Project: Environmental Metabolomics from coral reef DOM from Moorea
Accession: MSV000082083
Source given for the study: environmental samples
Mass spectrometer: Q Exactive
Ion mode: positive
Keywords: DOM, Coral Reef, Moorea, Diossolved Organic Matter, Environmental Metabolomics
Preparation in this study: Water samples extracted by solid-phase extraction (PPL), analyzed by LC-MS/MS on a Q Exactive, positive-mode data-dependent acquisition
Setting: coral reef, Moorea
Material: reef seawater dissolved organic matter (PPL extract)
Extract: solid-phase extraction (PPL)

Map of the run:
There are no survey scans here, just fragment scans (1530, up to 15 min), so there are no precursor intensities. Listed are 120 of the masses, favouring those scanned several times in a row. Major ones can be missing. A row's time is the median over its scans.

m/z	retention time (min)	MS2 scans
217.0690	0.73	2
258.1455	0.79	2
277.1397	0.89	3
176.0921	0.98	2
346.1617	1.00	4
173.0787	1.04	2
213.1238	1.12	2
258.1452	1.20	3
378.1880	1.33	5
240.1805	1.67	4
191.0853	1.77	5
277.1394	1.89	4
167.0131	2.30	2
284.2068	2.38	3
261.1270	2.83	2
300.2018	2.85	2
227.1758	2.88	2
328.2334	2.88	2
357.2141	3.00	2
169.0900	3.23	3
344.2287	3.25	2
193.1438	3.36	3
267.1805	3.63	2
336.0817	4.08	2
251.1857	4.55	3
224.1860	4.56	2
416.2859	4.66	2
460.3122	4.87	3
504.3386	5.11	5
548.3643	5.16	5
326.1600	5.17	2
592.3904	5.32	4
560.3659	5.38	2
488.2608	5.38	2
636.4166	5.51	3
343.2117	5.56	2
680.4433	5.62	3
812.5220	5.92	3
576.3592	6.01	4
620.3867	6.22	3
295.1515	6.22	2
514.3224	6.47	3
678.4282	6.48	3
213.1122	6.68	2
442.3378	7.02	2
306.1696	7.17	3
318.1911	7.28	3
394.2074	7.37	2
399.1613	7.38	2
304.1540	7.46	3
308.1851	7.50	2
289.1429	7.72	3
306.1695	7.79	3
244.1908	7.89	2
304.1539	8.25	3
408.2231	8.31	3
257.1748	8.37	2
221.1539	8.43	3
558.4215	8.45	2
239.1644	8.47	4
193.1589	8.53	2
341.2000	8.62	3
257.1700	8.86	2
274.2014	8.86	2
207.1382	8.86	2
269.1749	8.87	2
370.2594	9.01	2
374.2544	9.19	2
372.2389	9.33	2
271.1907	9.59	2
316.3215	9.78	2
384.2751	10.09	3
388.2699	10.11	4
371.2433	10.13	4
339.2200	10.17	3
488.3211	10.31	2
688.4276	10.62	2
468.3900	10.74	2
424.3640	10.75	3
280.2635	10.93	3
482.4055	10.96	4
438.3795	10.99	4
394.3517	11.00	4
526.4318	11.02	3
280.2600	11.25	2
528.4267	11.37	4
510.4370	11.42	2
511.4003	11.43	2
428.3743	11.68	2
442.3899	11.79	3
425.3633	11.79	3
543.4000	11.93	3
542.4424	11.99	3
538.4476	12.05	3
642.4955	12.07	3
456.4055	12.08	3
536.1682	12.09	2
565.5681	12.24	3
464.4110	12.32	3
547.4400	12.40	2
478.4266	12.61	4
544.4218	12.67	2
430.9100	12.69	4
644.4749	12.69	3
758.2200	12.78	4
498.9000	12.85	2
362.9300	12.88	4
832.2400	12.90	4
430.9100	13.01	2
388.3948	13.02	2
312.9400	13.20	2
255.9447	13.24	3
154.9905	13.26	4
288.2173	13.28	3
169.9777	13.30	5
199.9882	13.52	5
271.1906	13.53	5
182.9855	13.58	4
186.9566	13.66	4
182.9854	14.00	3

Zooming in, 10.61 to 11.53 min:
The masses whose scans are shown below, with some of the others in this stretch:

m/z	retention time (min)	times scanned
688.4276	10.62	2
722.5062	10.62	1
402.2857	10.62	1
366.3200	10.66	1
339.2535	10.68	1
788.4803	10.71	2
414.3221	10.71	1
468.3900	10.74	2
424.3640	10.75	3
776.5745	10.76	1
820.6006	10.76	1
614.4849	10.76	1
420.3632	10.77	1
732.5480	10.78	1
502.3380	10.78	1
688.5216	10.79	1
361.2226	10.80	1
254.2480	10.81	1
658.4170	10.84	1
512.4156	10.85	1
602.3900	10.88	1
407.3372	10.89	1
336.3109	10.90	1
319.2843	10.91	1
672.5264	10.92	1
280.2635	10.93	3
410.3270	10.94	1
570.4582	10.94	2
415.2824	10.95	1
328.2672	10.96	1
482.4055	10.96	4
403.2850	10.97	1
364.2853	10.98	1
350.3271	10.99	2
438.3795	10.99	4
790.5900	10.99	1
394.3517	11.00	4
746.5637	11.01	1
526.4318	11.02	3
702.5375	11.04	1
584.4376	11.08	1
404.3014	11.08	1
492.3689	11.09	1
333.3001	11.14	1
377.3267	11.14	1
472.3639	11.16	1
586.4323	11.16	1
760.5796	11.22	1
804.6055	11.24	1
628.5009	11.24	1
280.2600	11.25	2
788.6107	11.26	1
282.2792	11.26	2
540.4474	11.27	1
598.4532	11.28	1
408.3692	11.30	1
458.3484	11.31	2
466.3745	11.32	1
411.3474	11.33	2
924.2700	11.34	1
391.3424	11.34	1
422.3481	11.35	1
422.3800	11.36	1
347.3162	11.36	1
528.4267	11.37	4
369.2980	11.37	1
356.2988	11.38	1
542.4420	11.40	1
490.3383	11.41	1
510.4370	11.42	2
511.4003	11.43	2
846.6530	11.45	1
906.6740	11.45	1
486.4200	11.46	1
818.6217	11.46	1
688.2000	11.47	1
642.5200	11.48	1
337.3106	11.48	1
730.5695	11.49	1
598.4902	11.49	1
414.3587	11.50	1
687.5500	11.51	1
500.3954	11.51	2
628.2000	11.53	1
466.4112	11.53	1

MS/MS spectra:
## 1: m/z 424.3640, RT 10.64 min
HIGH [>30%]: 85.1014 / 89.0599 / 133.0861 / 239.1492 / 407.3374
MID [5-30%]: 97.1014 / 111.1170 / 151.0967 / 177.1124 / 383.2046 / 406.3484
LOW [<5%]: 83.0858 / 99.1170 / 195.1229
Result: Likely Laureth-5, CCCCCCCCCCCCOCCOCCOCCOCCOCCO or a close isomer (C22H46O6, [M+NH4]+).
Peak assignments:
- m/z 407.3374 C22H47O6+ (NH3 lost)
- m/z 239.1492 C10H23O6+
- m/z 195.1229 C8H19O5+
- m/z 151.0967 C6H15O4+
- m/z 111.1170 C8H15+
- m/z 99.1170 C7H15+
- m/z 97.1014 C7H13+
- m/z 85.1014 C6H13+

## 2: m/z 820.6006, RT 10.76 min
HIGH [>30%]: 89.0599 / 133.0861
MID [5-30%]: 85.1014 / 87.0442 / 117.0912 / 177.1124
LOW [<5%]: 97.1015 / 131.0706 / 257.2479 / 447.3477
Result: [M+NH4]+ of C40H82O15; a weak lead is CCCCCCCCCCCCOCCOCCOCCOCCOCCOCCOCCOCCOCCOCCOCCOCCOCCOCCO or something close to it.
Peak assignments:
- m/z 447.3477 C28H47O4+
- m/z 257.2479 C16H33O2+
- m/z 177.1124 C8H17O4+
- m/z 133.0861 C6H13O3+
- m/z 131.0706 C6H11O3+
- m/z 117.0912 C6H13O2+
- m/z 89.0599 C4H9O2+
- m/z 87.0442 C4H7O2+
- m/z 85.1014 C6H13+

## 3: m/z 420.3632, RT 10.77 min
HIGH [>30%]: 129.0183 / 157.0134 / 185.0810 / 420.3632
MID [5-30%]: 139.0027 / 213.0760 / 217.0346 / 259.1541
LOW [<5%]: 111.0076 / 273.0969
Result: By mass alone: 157.0134 C6H5O5+, 129.0183 C5H5O4+.

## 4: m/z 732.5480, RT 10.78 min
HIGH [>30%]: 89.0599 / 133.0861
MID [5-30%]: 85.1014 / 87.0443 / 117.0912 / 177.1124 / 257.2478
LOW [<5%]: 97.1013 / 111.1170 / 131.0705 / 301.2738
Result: [M+NH4]+ of C36H74O13; a weak lead is CCCCCCCCCCCCOCCOCCOCCOCCOCCOCCOCCOCCOCCOCCOCCOCCO or something close to it.
Peak assignments:
- m/z 257.2478 C16H33O2+
- m/z 177.1124 C8H17O4+
- m/z 133.0861 C6H13O3+
- m/z 117.0912 C6H13O2+
- m/z 97.1013 C7H13+
- m/z 89.0599 C4H9O2+
- m/z 87.0443 C4H7O2+
- m/z 85.1014 C6H13+

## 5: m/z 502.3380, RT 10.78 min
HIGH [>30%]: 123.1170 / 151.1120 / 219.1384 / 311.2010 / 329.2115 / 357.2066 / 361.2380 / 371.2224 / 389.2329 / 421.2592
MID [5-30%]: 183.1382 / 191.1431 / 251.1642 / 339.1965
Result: Ion C26H48NO8+, likely [M+NH4]+ of C26H44O8; structure open.
Peak assignments:
- m/z 421.2592 C24H37O6+
- m/z 389.2329 C23H33O5+
- m/z 371.2224 C23H31O4+
- m/z 251.1642 C15H23O3+
- m/z 219.1384 C14H19O2+
- m/z 191.1431 C13H19O+
- m/z 183.1382 C11H19O2+
- m/z 151.1120 C10H15O+
- m/z 123.1170 C9H15+

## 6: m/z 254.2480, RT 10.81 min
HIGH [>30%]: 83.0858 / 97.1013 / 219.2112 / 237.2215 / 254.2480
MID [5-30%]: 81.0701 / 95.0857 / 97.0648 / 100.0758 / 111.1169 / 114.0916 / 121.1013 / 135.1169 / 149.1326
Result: Ion C16H32NO+, likely [M+H]+ of C16H31NO; structure open. Class: Fatty Acyls.
Peak assignments:
- m/z 254.2480 C16H32NO+ (precursor)
- m/z 237.2215 C16H29O+ (NH3 lost)
- m/z 219.2112 C16H27+ (H2O + NH3 lost)
- m/z 135.1169 C10H15+
- m/z 121.1013 C9H13+
- m/z 114.0916 C6H12NO+
- m/z 111.1169 C8H15+
- m/z 100.0758 C5H10NO+
- m/z 97.1013 C7H13+
- m/z 97.0648 C6H9O+
- m/z 95.0857 C7H11+
- m/z 83.0858 C6H11+
- m/z 81.0701 C6H9+

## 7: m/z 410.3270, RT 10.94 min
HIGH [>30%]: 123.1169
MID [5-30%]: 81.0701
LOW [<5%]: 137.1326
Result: Ion formula C24H44NO4+; adduct and structure open.
Peak assignments:
- m/z 123.1169 C9H15+
- m/z 81.0701 C6H9+

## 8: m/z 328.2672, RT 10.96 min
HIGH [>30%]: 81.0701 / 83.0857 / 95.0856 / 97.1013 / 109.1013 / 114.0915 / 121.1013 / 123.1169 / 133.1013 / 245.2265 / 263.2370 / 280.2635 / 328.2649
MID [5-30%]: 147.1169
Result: Tentative composition C19H38NOS+. This ion alone may not settle the call.
Peak assignments:
- m/z 328.2649 C19H38NOS+ (precursor)
- m/z 280.2635 C18H34NO+ (CH4S lost)
- m/z 263.2370 C18H31O+
- m/z 245.2265 C18H29+
- m/z 147.1169 C11H15+
- m/z 133.1013 C10H13+
- m/z 123.1169 C9H15+
- m/z 121.1013 C9H13+
- m/z 114.0915 C6H12NO+
- m/z 109.1013 C8H13+
- m/z 97.1013 C7H13+
- m/z 95.0856 C7H11+
- m/z 83.0857 C6H11+
- m/z 81.0701 C6H9+

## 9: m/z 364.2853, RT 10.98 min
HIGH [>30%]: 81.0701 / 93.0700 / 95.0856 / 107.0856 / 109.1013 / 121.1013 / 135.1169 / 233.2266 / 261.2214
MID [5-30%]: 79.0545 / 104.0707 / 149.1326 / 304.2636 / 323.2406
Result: Tentative: FA 20:3 amide of glycine (C22H37NO3, [M+H]+).
Peak assignments:
- m/z 149.1326 C11H17+
- m/z 135.1169 C10H15+
- m/z 121.1013 C9H13+
- m/z 109.1013 C8H13+
- m/z 107.0856 C8H11+
- m/z 95.0856 C7H11+
- m/z 93.0700 C7H9+
- m/z 81.0701 C6H9+
- m/z 79.0545 C6H7+

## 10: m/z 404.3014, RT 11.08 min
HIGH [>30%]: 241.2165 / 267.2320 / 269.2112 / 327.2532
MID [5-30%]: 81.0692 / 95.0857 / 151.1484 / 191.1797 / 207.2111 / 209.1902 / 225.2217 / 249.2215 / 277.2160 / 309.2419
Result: Ion C21H42NO6+, likely [M+NH4]+ of C21H38O6; structure open.
Peak assignments:
- m/z 327.2532 C19H35O4+ (C2H7NO2 lost)
- m/z 309.2419 C19H33O3+
- m/z 277.2160 C18H29O2+
- m/z 269.2112 C16H29O3+
- m/z 267.2320 C17H31O2+
- m/z 241.2165 C15H29O2+
- m/z 225.2217 C15H29O+
- m/z 209.1902 C14H25O+
- m/z 207.2111 C15H27+
- m/z 191.1797 C14H23+
- m/z 151.1484 C11H19+
- m/z 95.0857 C7H11+
- m/z 81.0692 C6H9+

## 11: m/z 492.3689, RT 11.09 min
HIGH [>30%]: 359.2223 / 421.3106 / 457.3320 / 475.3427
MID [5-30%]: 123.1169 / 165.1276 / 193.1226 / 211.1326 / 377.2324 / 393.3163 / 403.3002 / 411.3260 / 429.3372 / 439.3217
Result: Ion C29H50NO5+, likely [M+NH4]+ of C29H46O5; structure open.
Peak assignments:
- m/z 475.3427 C29H47O5+ (NH3 lost)
- m/z 457.3320 C29H45O4+ (H2O + NH3 lost)
- m/z 439.3217 C29H43O3+ (2 H2O + NH3 lost)
- m/z 429.3372 C28H45O3+ (CH5NO2 lost)
- m/z 421.3106 C29H41O2+
- m/z 411.3260 C28H43O2+
- m/z 403.3002 C29H39O+
- m/z 393.3163 C28H41O+
- m/z 377.2324 C22H33O5+
- m/z 211.1326 C12H19O3+
- m/z 193.1226 C12H17O2+
- m/z 165.1276 C11H17O+
- m/z 123.1169 C9H15+

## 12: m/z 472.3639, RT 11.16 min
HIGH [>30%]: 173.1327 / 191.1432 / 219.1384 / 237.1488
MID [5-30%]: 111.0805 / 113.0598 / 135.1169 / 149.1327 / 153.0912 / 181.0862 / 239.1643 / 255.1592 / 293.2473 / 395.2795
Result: Tentative composition C26H50NO6+.
Peak assignments:
- m/z 395.2795 C23H39O5+
- m/z 293.2473 C19H33O2+
- m/z 255.1592 C14H23O4+
- m/z 239.1643 C14H23O3+
- m/z 237.1488 C14H21O3+
- m/z 219.1384 C14H19O2+
- m/z 191.1432 C13H19O+
- m/z 181.0862 C10H13O3+
- m/z 173.1327 C13H17+
- m/z 153.0912 C9H13O2+
- m/z 149.1327 C11H17+
- m/z 135.1169 C10H15+
- m/z 113.0598 C6H9O2+
- m/z 111.0805 C7H11O+

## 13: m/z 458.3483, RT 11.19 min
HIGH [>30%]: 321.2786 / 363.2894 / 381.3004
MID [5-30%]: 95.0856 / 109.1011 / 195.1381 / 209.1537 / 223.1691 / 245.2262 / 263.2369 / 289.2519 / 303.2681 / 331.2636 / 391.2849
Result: Ion C25H48NO6+, likely [M+NH4]+ of C25H44O6; structure open.
Peak assignments:
- m/z 391.2849 C24H39O4+
- m/z 381.3004 C23H41O4+ (C2H7NO2 lost)
- m/z 363.2894 C23H39O3+
- m/z 331.2636 C22H35O2+
- m/z 321.2786 C21H37O2+
- m/z 263.2369 C18H31O+
- m/z 245.2262 C18H29+
- m/z 223.1691 C14H23O2+
- m/z 209.1537 C13H21O2+
- m/z 195.1381 C12H19O2+
- m/z 109.1011 C8H13+
- m/z 95.0856 C7H11+

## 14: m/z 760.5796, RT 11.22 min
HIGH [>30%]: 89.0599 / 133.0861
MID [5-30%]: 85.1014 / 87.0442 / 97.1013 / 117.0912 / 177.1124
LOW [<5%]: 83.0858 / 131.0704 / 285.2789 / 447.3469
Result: Ion C38H82NO13+, likely [M+NH4]+ of C38H78O13; structure open. Class: Organooxygen compounds.
Peak assignments:
- m/z 285.2789 C18H37O2+
- m/z 177.1124 C8H17O4+
- m/z 133.0861 C6H13O3+
- m/z 117.0912 C6H13O2+
- m/z 97.1013 C7H13+
- m/z 89.0599 C4H9O2+
- m/z 87.0442 C4H7O2+
- m/z 85.1014 C6H13+

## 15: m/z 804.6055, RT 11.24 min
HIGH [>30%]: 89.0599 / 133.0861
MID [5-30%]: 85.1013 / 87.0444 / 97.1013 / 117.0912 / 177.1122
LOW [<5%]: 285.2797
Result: Ion C40H86NO14+, likely [M+NH4]+ of C40H82O14; structure open. Class: Organooxygen compounds.
Peak assignments:
- m/z 285.2797 C18H37O2+
- m/z 177.1122 C8H17O4+
- m/z 133.0861 C6H13O3+
- m/z 117.0912 C6H13O2+
- m/z 97.1013 C7H13+
- m/z 89.0599 C4H9O2+
- m/z 87.0444 C4H7O2+
- m/z 85.1013 C6H13+
Ranked candidates for C40H82O14 [M+NH4]+:
- CCCCCCCCCCCCCCOCCOCCOCCOCCOCCOCCOCCOCCOCCOCCOCCOCCOCCO, p=0.49
- something else, p=0.51

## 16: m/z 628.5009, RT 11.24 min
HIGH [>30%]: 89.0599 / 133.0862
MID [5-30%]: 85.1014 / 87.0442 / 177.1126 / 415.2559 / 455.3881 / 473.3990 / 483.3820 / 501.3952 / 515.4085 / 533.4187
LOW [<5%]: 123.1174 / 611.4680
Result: Ion C32H70NO10+, likely [M+NH4]+ of C32H66O10; structure open.
Peak assignments:
- m/z 177.1126 C8H17O4+
- m/z 133.0862 C6H13O3+
- m/z 123.1174 C9H15+
- m/z 89.0599 C4H9O2+
- m/z 87.0442 C4H7O2+
- m/z 85.1014 C6H13+
Ranked candidates for C32H66O10 [M+NH4]+:
- CCCCCCCCCCCCCCOCCOCCOCCOCCOCCOCCOCCOCCOCCO, p=0.50
- something else, p=0.50

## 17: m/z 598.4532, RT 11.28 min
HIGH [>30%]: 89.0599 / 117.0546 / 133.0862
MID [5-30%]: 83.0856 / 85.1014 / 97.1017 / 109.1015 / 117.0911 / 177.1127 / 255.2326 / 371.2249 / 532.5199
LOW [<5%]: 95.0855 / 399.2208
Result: Ion C30H64NO10+, likely [M+NH4]+ of C30H60O10; structure open.
Peak assignments:
- m/z 255.2326 C16H31O2+
- m/z 177.1127 C8H17O4+
- m/z 133.0862 C6H13O3+
- m/z 117.0911 C6H13O2+
- m/z 117.0546 C5H9O3+
- m/z 109.1015 C8H13+
- m/z 97.1017 C7H13+
- m/z 95.0855 C7H11+
- m/z 89.0599 C4H9O2+
- m/z 85.1014 C6H13+
- m/z 83.0856 C6H11+
Ranked candidates for C30H60O10 [M+NH4]+:
- CCCCCCCCCCCCCC(=O)OCCOCCOCCOCCOCCOCCOCCOCCO, p=0.35
- something else, p=0.65

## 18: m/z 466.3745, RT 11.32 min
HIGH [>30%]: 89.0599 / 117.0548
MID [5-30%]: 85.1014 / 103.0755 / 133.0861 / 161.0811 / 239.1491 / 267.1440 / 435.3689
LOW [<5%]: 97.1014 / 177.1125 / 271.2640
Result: [M+NH4]+ of C24H48O7; a weak lead is CCCCCCCCCCCCCOCCOCCOCCOCCOCC(=O)OC or something close to it.
Peak assignments:
- m/z 267.1440 C11H23O7+
- m/z 239.1491 C10H23O6+
- m/z 161.0811 C7H13O4+
- m/z 117.0548 C5H9O3+
- m/z 103.0755 C5H11O2+
- m/z 85.1014 C6H13+

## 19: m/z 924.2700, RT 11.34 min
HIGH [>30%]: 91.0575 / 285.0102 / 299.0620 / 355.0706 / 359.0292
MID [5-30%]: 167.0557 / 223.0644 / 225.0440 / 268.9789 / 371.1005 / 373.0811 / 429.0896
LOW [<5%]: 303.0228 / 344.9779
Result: Reads as siloxane background ion.

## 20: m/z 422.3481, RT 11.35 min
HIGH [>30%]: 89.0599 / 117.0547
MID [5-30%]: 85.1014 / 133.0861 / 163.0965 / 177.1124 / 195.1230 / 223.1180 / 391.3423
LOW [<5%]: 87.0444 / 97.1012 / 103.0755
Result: [M+NH4]+ of C22H44O6; a weak lead is methyl 2-[2-[2-(2-tridecoxyethoxy)ethoxy]ethoxy]acetate, CCCCCCCCCCCCCOCCOCCOCCOCC(=O)OC or something close to it.
Peak assignments:
- m/z 223.1180 C9H19O6+
- m/z 195.1230 C8H19O5+
- m/z 163.0965 C7H15O4+
- m/z 117.0547 C5H9O3+
- m/z 87.0444 C4H7O2+
- m/z 85.1014 C6H13+

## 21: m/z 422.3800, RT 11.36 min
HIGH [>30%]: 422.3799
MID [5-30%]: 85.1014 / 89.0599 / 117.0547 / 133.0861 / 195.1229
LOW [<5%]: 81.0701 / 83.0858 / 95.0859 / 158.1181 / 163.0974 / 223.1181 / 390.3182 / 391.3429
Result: By mass alone: 158.1181 C8H16NO2+, 133.0861 C6H13O3+, 117.0547 C5H9O3+, 95.0859 C7H11+, 89.0599 C4H9O2+, 85.1014 C6H13+, 83.0858 C6H11+, 81.0701 C6H9+.

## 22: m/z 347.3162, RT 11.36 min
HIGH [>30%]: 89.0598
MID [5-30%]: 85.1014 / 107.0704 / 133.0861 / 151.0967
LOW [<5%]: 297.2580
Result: Likely 2-[2-(2-tetradecoxyethoxy)ethoxy]ethanol, CCCCCCCCCCCCCCOCCOCCOCCO or a close isomer (C20H42O4, [M+H]+).
Peak assignments:
- m/z 151.0967 C6H15O4+
- m/z 107.0704 C4H11O3+
- m/z 85.1014 C6H13+

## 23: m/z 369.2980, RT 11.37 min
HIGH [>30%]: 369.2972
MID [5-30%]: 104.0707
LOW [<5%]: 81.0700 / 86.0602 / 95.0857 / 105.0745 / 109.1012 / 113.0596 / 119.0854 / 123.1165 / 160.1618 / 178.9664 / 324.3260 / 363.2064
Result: Elutes with scan 22, and the two masses fit one molecule, C20H42O4, as [M+H]+ there and [M+Na]+ here. The ion is then C20H42NaO4+.

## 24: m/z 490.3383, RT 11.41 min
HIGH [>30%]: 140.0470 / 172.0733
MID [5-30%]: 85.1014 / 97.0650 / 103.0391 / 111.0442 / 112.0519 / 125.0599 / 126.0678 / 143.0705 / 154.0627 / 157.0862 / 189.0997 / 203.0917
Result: By mass alone: 157.0862 C8H13O3+, 143.0705 C7H11O3+, 125.0599 C7H9O2+, 111.0442 C6H7O2+, 103.0391 C4H7O3+, 97.0650 C6H9O+, 85.1014 C6H13+.

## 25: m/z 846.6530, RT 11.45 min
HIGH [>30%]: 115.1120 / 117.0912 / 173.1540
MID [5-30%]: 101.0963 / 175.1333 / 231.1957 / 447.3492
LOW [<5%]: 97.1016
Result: Ion C43H92NO14+, likely [M+NH4]+ of C43H88O14; structure open.
Peak assignments:
- m/z 447.3492 C31H45NO+•
- m/z 231.1957 C13H27O3+
- m/z 175.1333 C9H19O3+
- m/z 173.1540 C10H21O2+
- m/z 117.0912 C6H13O2+
- m/z 115.1120 C7H15O+
- m/z 101.0963 C6H13O+
Ranked candidates for C43H88O14 [M+NH4]+:
- CCCCOCC(C)OCC(C)OCC(C)OCC(C)OCC(C)OCC(C)OCC(C)OCC(C)OCC(C)OCC(C)OCC(C)OCC(C)OCC(C)O (in silico), p=0.17
- CCCCOC(C)COC(C)COC(C)COC(C)COC(C)COC(C)COC(C)COC(C)COC(C)COC(C)COC(C)COC(C)COC(C)CO, p=0.09
- something else, p=0.74

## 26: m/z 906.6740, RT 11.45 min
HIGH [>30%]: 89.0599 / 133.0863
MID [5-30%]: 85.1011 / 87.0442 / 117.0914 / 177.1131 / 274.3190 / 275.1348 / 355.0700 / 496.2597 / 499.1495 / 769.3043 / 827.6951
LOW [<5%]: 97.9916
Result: Ion C45H96NO16+, likely [M+NH4]+ of C45H92O16; structure open.
Peak assignments:
- m/z 177.1131 C8H17O4+
- m/z 133.0863 C6H13O3+
- m/z 117.0914 C6H13O2+
- m/z 89.0599 C4H9O2+
- m/z 87.0442 C4H7O2+
- m/z 85.1011 C6H13+
Ranked candidates for C45H92O16 [M+NH4]+:
- CCCCCCCCCCCCCCCOCCOCCOCCOCCOCCOCCOCCOCCOCCOCCOCCOCCOCCOCCOCCO, p=0.22
- something else, p=0.78

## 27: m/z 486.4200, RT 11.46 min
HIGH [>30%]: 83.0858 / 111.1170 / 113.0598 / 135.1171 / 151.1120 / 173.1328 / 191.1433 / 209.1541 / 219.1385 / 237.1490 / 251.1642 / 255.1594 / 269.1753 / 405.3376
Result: By mass alone: 173.1328 C13H17+, 151.1120 C10H15O+, 135.1171 C10H15+, 113.0598 C6H9O2+, 111.1170 C8H15+, 83.0858 C6H11+.

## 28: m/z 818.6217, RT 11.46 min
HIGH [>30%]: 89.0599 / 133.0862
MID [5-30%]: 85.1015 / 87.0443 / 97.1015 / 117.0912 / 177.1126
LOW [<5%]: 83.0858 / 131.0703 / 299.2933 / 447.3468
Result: [M+NH4]+ of C41H84O14; a weak lead is CCCCCCCCCCCCCCCOCCOCCOCCOCCOCCOCCOCCOCCOCCOCCOCCOCCOCCO or something close to it.
Peak assignments:
- m/z 177.1126 C8H17O4+
- m/z 133.0862 C6H13O3+
- m/z 117.0912 C6H13O2+
- m/z 97.1015 C7H13+
- m/z 89.0599 C4H9O2+
- m/z 87.0443 C4H7O2+
- m/z 85.1015 C6H13+
- m/z 83.0858 C6H11+

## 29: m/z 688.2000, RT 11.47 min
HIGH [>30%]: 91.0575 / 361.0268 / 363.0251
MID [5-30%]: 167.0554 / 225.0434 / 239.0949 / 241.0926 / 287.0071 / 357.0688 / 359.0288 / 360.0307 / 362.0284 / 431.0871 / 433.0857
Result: Reads as siloxane background ion. A better scan would help confirm this.

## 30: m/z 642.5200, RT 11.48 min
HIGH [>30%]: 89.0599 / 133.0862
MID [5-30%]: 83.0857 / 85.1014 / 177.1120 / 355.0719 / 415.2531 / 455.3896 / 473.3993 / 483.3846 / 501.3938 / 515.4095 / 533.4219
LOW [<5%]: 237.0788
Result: By mass alone: 133.0862 C6H13O3+, 89.0599 C4H9O2+, 85.1014 C6H13+, 83.0857 C6H11+.

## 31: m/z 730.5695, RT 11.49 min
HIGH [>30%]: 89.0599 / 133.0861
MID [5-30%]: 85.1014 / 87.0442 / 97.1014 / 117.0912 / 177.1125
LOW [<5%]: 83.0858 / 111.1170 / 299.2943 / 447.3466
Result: [M+NH4]+ of C37H76O12; a weak lead is CCCCCCCCCCCCCCCOCCOCCOCCOCCOCCOCCOCCOCCOCCOCCOCCO or something close to it.
Peak assignments:
- m/z 299.2943 C19H39O2+
- m/z 177.1125 C8H17O4+
- m/z 133.0861 C6H13O3+
- m/z 117.0912 C6H13O2+
- m/z 97.1014 C7H13+
- m/z 89.0599 C4H9O2+
- m/z 87.0442 C4H7O2+
- m/z 85.1014 C6H13+
- m/z 83.0858 C6H11+
Ranked candidates for C37H76O12 [M+NH4]+:
- CCCCCCCCCCCCCCCOCCOCCOCCOCCOCCOCCOCCOCCOCCOCCOCCO, p=0.41
- something else, p=0.59

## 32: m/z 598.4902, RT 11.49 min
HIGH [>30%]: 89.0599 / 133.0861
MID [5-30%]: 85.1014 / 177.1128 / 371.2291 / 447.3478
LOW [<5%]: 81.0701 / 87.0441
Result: [M+NH4]+ of C31H64O9; a weak lead is CCCCCCCCCCCCCCCOCCOCCOCCOCCOCCOCCOCCOCCO or something close to it.
Peak assignments:
- m/z 371.2291 C16H35O9+
- m/z 85.1014 C6H13+

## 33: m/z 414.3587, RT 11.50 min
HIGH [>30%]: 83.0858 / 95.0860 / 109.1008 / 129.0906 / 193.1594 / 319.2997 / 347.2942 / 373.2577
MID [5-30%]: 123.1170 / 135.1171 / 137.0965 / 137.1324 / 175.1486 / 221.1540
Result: Ion C24H48NO4+, likely [M+NH4]+ of C24H44O4; structure open.
Peak assignments:
- m/z 347.2942 C23H39O2+
- m/z 319.2997 C22H39O+
- m/z 221.1540 C14H21O2+
- m/z 193.1594 C13H21O+
- m/z 175.1486 C13H19+
- m/z 137.1324 C10H17+
- m/z 137.0965 C9H13O+
- m/z 135.1171 C10H15+
- m/z 129.0906 C7H13O2+
- m/z 123.1170 C9H15+
- m/z 109.1008 C8H13+
- m/z 95.0860 C7H11+
- m/z 83.0858 C6H11+

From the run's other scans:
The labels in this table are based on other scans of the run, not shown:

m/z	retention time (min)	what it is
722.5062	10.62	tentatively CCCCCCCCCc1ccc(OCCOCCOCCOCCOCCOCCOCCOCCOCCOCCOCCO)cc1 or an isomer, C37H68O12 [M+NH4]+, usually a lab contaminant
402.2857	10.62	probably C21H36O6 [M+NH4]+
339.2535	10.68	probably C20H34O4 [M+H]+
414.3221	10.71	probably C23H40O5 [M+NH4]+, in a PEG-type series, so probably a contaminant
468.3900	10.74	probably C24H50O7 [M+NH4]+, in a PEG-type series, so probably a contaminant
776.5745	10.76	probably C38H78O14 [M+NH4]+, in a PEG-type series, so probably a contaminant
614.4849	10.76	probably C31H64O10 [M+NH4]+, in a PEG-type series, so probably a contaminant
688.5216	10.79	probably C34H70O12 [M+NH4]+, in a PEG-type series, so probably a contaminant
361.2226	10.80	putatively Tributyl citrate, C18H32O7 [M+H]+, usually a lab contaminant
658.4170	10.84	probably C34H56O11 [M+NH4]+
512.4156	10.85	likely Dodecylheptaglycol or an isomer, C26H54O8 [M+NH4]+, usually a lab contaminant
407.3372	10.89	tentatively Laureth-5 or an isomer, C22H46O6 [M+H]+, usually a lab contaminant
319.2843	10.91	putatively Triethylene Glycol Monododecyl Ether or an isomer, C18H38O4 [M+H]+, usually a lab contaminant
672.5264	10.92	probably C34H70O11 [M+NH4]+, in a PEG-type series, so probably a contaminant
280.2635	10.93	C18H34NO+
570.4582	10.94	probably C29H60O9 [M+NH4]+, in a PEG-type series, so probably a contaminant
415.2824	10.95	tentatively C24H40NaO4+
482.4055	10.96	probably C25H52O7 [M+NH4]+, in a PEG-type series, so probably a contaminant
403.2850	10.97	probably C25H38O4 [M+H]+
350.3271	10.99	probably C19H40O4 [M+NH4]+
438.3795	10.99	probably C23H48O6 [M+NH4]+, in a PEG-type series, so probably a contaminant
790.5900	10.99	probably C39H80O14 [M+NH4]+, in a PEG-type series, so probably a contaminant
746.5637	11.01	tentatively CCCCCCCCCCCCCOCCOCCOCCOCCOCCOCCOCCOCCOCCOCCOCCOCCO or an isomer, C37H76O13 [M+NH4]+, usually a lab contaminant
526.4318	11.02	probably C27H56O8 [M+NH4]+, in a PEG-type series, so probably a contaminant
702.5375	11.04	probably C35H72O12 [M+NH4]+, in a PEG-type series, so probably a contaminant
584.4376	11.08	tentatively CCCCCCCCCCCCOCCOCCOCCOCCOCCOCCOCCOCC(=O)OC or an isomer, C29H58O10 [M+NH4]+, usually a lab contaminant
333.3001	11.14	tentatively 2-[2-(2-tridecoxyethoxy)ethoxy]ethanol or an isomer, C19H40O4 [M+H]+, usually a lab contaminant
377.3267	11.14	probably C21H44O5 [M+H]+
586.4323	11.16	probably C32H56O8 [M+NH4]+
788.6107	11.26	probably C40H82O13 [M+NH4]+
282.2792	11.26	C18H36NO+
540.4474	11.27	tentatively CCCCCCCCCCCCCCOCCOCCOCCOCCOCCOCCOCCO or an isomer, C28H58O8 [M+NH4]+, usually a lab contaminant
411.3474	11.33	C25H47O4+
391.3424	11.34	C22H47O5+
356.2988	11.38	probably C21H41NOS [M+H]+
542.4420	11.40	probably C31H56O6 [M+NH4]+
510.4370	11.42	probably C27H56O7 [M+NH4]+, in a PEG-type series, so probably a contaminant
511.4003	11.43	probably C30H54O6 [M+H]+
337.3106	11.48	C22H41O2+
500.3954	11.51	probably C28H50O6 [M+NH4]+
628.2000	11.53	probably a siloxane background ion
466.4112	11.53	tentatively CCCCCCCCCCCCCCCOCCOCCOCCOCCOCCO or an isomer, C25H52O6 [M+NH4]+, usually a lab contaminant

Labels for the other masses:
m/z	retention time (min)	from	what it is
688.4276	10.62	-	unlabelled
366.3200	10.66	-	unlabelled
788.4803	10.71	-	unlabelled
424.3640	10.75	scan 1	likely Laureth-5 or an isomer, C22H46O6 [M+NH4]+, usually a lab contaminant
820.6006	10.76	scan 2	tentatively CCCCCCCCCCCCOCCOCCOCCOCCOCCOCCOCCOCCOCCOCCOCCOCCOCCOCCO or an isomer, C40H82O15 [M+NH4]+, usually a lab contaminant
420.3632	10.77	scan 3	unlabelled
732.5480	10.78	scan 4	tentatively CCCCCCCCCCCCOCCOCCOCCOCCOCCOCCOCCOCCOCCOCCOCCOCCO or an isomer, C36H74O13 [M+NH4]+, usually a lab contaminant
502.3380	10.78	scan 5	probably C26H44O8 [M+NH4]+
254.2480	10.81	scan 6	probably C16H31NO [M+H]+
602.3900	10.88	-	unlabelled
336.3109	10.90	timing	probably [M+NH4]+ of the molecule that gives 319.2843 (putatively Triethylene Glycol Monododecyl Ether or an isomer), usually a lab contaminant
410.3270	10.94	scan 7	C24H44NO4+
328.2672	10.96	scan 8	tentatively C19H38NOS+
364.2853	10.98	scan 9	tentatively FA 20:3 amide of glycine or an isomer, C22H37NO3 [M+H]+
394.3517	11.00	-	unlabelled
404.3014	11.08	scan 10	probably C21H38O6 [M+NH4]+
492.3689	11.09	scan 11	probably C29H46O5 [M+NH4]+
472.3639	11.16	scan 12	tentatively C26H50NO6+
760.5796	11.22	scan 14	probably C38H78O13 [M+NH4]+, in a PEG-type series, so probably a contaminant
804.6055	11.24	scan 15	probably C40H82O14 [M+NH4]+, in a PEG-type series, so probably a contaminant
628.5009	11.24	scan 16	probably C32H66O10 [M+NH4]+, in a PEG-type series, so probably a contaminant
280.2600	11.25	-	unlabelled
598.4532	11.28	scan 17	probably C30H60O10 [M+NH4]+, in a PEG-type series, so probably a contaminant
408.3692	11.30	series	likely an ethoxylated polymer, in a series with steps of C2H4O
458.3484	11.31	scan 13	probably C25H44O6 [M+NH4]+
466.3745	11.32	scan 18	tentatively CCCCCCCCCCCCCOCCOCCOCCOCCOCC(=O)OC or an isomer, C24H48O7 [M+NH4]+, usually a lab contaminant
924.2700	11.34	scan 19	probably a siloxane background ion
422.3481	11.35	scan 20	tentatively methyl 2-[2-[2-(2-tridecoxyethoxy)ethoxy]ethoxy]acetate or an isomer, C22H44O6 [M+NH4]+, usually a lab contaminant
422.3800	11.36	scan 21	unlabelled
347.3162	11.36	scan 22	likely 2-[2-(2-tetradecoxyethoxy)ethoxy]ethanol or an isomer, C20H42O4 [M+H]+, usually a lab contaminant
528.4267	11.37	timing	probably [M+NH4]+ of the molecule that gives 511.4003 (C30H54O6)
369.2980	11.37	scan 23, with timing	probably [M+Na]+ of the molecule that gives 347.3162 (likely 2-[2-(2-tetradecoxyethoxy)ethoxy]ethanol or an isomer), usually a lab contaminant
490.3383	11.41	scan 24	unlabelled
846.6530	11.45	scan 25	probably C43H88O14 [M+NH4]+
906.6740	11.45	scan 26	probably C45H92O16 [M+NH4]+
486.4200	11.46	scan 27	unlabelled
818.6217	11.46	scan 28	tentatively CCCCCCCCCCCCCCCOCCOCCOCCOCCOCCOCCOCCOCCOCCOCCOCCOCCOCCO or an isomer, C41H84O14 [M+NH4]+, usually a lab contaminant
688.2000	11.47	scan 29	probably a siloxane background ion
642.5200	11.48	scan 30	unlabelled
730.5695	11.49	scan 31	tentatively CCCCCCCCCCCCCCCOCCOCCOCCOCCOCCOCCOCCOCCOCCOCCOCCO or an isomer, C37H76O12 [M+NH4]+, usually a lab contaminant
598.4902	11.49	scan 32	tentatively CCCCCCCCCCCCCCCOCCOCCOCCOCCOCCOCCOCCOCCO or an isomer, C31H64O9 [M+NH4]+, usually a lab contaminant
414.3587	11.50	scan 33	probably C24H44O4 [M+NH4]+
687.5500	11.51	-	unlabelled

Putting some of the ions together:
- At 10.91 min, 2 masses probably come from one molecule, putatively Triethylene Glycol Monododecyl Ether or an isomer (C18H38O4), usually a lab contaminant: 319.2843 [M+H]+ and 336.3109 [M+NH4]+.
- At 11.36 min, 2 masses probably come from one molecule, likely 2-[2-(2-tetradecoxyethoxy)ethoxy]ethanol or an isomer (C20H42O4), usually a lab contaminant: 347.3162 [M+H]+ and 369.2980 [M+Na]+.
- At 11.43 min, 2 masses probably come from one molecule, C30H54O6: 511.4003 [M+H]+ and 528.4267 [M+NH4]+.